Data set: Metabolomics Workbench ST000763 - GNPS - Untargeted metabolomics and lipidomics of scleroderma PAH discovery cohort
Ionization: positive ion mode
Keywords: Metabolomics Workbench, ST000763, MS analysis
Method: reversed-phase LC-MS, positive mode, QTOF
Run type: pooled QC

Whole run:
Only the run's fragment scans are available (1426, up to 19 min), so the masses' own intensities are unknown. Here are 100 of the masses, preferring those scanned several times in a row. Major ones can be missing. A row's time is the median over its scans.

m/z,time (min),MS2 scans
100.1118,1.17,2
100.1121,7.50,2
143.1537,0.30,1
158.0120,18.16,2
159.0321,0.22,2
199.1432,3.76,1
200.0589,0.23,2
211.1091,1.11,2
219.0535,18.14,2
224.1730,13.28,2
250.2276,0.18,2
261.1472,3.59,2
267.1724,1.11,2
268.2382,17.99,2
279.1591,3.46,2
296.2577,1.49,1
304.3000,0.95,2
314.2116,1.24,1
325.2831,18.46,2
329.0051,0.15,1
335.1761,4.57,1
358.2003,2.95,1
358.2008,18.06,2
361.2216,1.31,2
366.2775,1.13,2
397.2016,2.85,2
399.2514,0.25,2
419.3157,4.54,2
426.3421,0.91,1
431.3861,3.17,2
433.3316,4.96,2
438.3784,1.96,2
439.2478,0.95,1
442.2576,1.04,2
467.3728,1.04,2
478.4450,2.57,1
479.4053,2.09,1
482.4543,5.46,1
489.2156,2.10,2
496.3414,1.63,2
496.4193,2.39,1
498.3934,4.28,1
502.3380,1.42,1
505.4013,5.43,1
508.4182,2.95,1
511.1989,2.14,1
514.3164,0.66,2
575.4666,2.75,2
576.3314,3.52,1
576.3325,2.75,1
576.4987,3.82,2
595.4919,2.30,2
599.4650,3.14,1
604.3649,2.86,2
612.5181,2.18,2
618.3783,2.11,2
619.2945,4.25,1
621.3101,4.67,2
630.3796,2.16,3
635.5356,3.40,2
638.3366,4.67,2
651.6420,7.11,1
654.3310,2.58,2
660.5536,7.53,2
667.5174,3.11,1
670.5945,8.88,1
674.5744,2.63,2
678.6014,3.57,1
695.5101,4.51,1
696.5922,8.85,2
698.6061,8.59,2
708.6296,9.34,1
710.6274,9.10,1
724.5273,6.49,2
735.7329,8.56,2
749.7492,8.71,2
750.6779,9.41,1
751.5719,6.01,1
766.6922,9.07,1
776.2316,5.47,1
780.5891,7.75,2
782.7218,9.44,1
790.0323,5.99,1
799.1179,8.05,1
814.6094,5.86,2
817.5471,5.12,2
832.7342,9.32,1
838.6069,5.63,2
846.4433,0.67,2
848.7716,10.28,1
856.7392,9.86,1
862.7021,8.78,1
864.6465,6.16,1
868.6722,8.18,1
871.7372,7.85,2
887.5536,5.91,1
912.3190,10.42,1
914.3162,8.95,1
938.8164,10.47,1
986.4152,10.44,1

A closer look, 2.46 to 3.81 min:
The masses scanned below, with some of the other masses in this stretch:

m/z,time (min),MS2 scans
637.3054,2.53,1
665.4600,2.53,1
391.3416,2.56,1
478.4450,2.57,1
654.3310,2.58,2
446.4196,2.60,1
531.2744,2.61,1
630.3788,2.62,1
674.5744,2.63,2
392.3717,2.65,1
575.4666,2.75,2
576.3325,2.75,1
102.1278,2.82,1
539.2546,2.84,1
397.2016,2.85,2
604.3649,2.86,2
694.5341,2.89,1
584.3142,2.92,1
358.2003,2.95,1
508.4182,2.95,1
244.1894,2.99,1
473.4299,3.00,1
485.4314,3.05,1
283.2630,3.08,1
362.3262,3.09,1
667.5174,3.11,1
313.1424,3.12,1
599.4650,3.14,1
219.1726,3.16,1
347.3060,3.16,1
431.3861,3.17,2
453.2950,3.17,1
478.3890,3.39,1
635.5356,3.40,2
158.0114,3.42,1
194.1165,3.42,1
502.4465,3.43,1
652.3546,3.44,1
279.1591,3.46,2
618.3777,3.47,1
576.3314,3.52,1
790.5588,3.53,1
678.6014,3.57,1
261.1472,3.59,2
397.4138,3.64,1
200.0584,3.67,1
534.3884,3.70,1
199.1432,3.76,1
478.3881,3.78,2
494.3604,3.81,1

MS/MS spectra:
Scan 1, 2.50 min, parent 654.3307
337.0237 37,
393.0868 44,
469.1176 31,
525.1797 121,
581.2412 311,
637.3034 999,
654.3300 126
Tentatively CC(C)(C)c1ccc(OP2(=O)OCC3(CO2)COP(=O)(Oc2ccc(C(C)(C)C)cc2C(C)(C)C)OC3)c(C(C)(C)C)c1 (C33H50O8P2, [M+NH4]+).
Annotated peaks: 393.0868 C15H23O8P2+ | 525.1797 C25H35O8P2+ loss of C8H19N | 581.2412 C29H43O8P2+ loss of C4H11N | 637.3034 C33H51O8P2+ loss of NH3 | 654.3300 C33H54NO8P2+ precursor
Chance of each structure for C33H50O8P2 [M+NH4]+: CC(C)(C)c1ccc(OP2(=O)OCC3(CO2)COP(=O)(Oc2ccc(C(C)(C)C)cc2C(C)(C)C)OC3)c(C(C)(C)C)c1 (0.63) | not listed (0.37)

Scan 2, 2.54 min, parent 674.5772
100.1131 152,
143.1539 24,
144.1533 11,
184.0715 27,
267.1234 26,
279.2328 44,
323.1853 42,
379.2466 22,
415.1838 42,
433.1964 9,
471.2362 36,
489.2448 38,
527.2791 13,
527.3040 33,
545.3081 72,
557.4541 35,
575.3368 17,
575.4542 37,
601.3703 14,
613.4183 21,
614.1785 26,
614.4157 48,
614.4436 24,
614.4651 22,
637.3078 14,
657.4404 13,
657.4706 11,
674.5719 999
Tentative composition C42H76NO5+. This scan alone may not settle the call.

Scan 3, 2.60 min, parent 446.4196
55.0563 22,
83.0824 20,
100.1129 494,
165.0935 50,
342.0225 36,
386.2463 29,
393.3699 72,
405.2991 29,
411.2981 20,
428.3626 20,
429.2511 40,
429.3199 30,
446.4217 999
Fragments with one fitting formula: 100.1129 C6H14N+. Tentative formulas, best first: C26H56NO4+ 0.23.

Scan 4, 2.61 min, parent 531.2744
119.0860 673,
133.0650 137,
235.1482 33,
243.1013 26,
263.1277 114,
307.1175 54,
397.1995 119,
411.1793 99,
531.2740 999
Tentative composition C33H39O6+. This ion alone may not settle the call.
Annotated peaks: 119.0860 C9H11+ | 133.0650 C9H9O+ | 235.1482 C18H19+ | 263.1277 C15H19O4+ | 307.1175 C16H19O6+ | 397.1995 C24H29O5+ loss of C9H10O | 411.1793 C24H27O6+ loss of C9H12 | 531.2740 C33H39O6+ precursor

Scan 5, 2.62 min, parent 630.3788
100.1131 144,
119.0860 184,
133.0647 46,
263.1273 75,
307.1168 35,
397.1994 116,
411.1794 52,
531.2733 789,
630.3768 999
Fragments with one fitting formula: 119.0860 C9H11+, 100.1131 C6H14N+. Tentative formulas, best first: C39H52NO6+ 0.22; C32H57NO9P+ 0.18.

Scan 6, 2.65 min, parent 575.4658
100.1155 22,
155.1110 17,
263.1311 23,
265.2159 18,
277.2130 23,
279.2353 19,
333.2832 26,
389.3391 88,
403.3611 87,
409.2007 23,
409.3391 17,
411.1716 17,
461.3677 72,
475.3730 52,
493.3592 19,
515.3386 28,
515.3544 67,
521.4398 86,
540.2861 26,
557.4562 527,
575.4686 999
Tentative composition C36H63O5+. This scan alone may not settle the call.
Annotated peaks: 389.3391 C26H45O2+ loss of C10H18O3 | 557.4562 C36H61O4+ loss of H2O | 575.4686 C36H63O5+ precursor

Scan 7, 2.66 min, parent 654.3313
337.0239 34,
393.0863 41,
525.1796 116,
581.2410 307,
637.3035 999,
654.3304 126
Tentatively CC(C)(C)c1ccc(OP2(=O)OCC3(CO2)COP(=O)(Oc2ccc(C(C)(C)C)cc2C(C)(C)C)OC3)c(C(C)(C)C)c1 (C33H50O8P2, [M+NH4]+).
Annotated peaks: 393.0863 C15H23O8P2+ | 525.1796 C25H35O8P2+ loss of C8H19N | 581.2410 C29H43O8P2+ loss of C4H11N | 637.3035 C33H51O8P2+ loss of NH3 | 654.3304 C33H54NO8P2+ precursor
Chance of each structure for C33H50O8P2 [M+NH4]+: CC(C)(C)c1ccc(OP2(=O)OCC3(CO2)COP(=O)(Oc2ccc(C(C)(C)C)cc2C(C)(C)C)OC3)c(C(C)(C)C)c1 (0.63) | not listed (0.37)

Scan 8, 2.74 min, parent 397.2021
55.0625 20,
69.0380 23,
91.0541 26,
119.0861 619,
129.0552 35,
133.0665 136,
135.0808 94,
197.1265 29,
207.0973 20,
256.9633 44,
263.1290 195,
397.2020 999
Composition C24H29O5+; not identified further.
Annotated peaks: 91.0541 C7H7+ | 119.0861 C9H11+ | 129.0552 C6H9O3+ | 135.0808 C9H11O+ | 263.1290 C15H19O4+ loss of C9H10O | 397.2020 C24H29O5+ precursor
Chance of each structure for C24H30O6 [M+H-H2O]+: Dimethyldibenzylidene sorbitol, Cc1ccc(C2OC3COC(c4ccc(C)c(C)c4)OC3C(C(O)CO)O2)cc1C (0.21) | Cc1ccc(C)c(C2OC3COC(c4cc(C)ccc4C)OC3C(C(O)CO)O2)c1 (0.04) | not listed (0.75)

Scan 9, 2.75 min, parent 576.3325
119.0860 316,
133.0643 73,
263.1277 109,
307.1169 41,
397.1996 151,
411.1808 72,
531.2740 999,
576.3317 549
Losses from the precursor: C2H7N to 531.2740. Fragments with one fitting formula: 119.0860 C9H11+. Tentative formulas, best first: C35H46NO6+ 0.25.

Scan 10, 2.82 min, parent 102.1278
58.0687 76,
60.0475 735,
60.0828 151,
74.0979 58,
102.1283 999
Tentative composition C6H16N+.

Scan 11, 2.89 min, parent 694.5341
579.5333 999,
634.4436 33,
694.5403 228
Composition C37H77NO8P+; not identified further.

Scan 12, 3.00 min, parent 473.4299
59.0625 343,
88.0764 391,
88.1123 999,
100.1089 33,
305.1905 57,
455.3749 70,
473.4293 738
Fragments with one fitting formula: 88.1123 C5H14N+, 88.0764 C4H10NO+.

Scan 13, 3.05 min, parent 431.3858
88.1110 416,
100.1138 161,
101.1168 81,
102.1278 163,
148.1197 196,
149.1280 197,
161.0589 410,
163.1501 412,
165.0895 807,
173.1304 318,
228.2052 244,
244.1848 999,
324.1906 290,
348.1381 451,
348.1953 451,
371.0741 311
Fragments with one fitting formula: 149.1280 C6H17N2O2+, 102.1278 C6H16N+, 88.1110 C5H14N+.

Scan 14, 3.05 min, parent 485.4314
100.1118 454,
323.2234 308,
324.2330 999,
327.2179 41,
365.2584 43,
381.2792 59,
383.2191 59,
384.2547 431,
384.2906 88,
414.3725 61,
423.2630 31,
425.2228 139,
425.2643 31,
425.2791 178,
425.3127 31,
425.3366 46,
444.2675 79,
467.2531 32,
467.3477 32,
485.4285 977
Tentative composition C28H57N2O4+. This scan alone may not settle the call.

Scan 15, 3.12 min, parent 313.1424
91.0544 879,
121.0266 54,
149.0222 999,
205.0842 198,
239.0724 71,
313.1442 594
[M+H]+ of C19H20O4; probably Benzyl butyl phthalate, CCCCOC(=O)c1ccccc1C(=O)OCc1ccccc1 or a near isomer. Likely class: Benzene and substituted derivatives.
Annotated peaks: 91.0544 C7H7+ | 149.0222 C8H5O3+ loss of C11H16O | 313.1442 C19H21O4+ precursor
Chance of each structure for C19H20O4 [M+H]+: Benzyl butyl phthalate, CCCCOC(=O)c1ccccc1C(=O)OCc1ccccc1 (0.45) | not listed (0.55)

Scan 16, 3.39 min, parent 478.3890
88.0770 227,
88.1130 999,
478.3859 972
Tentative composition C29H52NO4+.
Annotated peaks: 88.1130 C5H14N+ | 478.3859 C29H52NO4+ precursor

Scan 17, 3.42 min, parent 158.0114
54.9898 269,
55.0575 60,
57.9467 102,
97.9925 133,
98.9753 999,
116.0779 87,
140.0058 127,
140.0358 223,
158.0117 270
Likely inorganic or metal-containing ion.

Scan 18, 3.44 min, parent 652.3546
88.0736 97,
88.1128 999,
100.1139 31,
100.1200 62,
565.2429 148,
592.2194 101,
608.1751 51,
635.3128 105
C36H43FN9O2+ fits the precursor's mass; [M+H]+ of C36H42FN9O2. Structure not assigned.
Annotated peaks: 88.1128 C5H14N+ | 565.2429 C31H30FN8O2+ loss of C5H13N

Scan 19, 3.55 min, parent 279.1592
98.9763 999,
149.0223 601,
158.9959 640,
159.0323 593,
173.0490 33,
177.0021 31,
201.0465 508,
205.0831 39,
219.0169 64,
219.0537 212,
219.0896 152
Probably not a sample metabolite as such: calcium adduct ion, CaC10H27N2O4+.

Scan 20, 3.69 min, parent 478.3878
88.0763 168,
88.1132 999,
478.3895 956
Tentative composition C29H52NO4+.
Annotated peaks: 88.0763 C4H10NO+ | 88.1132 C5H14N+ | 478.3895 C29H52NO4+ precursor

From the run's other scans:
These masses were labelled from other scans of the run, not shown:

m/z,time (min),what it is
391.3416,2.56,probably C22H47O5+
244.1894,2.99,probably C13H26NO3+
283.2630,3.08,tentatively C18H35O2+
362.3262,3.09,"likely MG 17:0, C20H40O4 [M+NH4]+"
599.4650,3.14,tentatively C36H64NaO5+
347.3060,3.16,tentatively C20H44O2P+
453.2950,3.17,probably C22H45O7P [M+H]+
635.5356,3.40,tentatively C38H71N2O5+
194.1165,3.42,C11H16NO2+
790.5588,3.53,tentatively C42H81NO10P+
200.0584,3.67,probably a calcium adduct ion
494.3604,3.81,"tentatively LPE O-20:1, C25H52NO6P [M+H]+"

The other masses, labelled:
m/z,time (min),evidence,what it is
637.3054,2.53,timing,"probably [M+H]+ of the molecule that gives 654.3310 (C33H50O8P2), usually a lab contaminant"
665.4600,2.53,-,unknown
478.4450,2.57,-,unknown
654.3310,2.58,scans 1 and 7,"tentatively CC(C)(C)c1ccc(OP2(=O)OCC3(CO2)COP(=O)(Oc2ccc(C(C)(C)C)cc2C(C)(C)C)OC3)c(C(C)(C)C)c1, C33H50O8P2 [M+NH4]+, usually a lab contaminant"
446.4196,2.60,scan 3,unknown
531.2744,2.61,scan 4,tentatively C33H39O6+
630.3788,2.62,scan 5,unknown
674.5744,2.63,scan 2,tentatively C42H76NO5+
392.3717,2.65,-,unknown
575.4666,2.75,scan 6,tentatively C36H63O5+
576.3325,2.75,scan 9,unknown
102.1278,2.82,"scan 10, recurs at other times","tentatively C6H16N+ (perhaps background, or a peak's tail)"
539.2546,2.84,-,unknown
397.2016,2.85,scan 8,C24H29O5+
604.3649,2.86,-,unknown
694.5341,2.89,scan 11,probably C37H77NO8P+
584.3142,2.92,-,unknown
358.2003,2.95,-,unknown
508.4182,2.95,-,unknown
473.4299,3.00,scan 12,unknown
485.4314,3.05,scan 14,tentatively C28H57N2O4+
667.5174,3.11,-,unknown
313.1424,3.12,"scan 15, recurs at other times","likely Benzyl butyl phthalate or an isomer, C19H20O4 [M+H]+, usually a lab contaminant (perhaps background, or a peak's tail)"
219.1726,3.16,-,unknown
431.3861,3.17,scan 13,unknown
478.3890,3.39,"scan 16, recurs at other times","tentatively C29H52NO4+ (perhaps background, or a peak's tail)"
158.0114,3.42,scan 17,probably an inorganic or metal-containing ion
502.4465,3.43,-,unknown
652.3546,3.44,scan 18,probably C36H42FN9O2 [M+H]+
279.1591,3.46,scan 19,probably a calcium adduct ion
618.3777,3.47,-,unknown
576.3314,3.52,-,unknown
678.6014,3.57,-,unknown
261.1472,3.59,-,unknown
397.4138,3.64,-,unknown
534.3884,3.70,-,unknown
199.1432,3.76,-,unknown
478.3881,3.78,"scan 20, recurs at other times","tentatively C29H52NO4+ (perhaps background, or a peak's tail)"

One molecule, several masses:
- At 2.58 min, 2 masses probably come from one molecule, tentatively CC(C)(C)c1ccc(OP2(=O)OCC3(CO2)COP(=O)(Oc2ccc(C(C)(C)C)cc2C(C)(C)C)OC3)c(C(C)(C)C)c1 (C33H50O8P2), usually a lab contaminant: 654.3310 [M+NH4]+ and 637.3054 [M+H]+.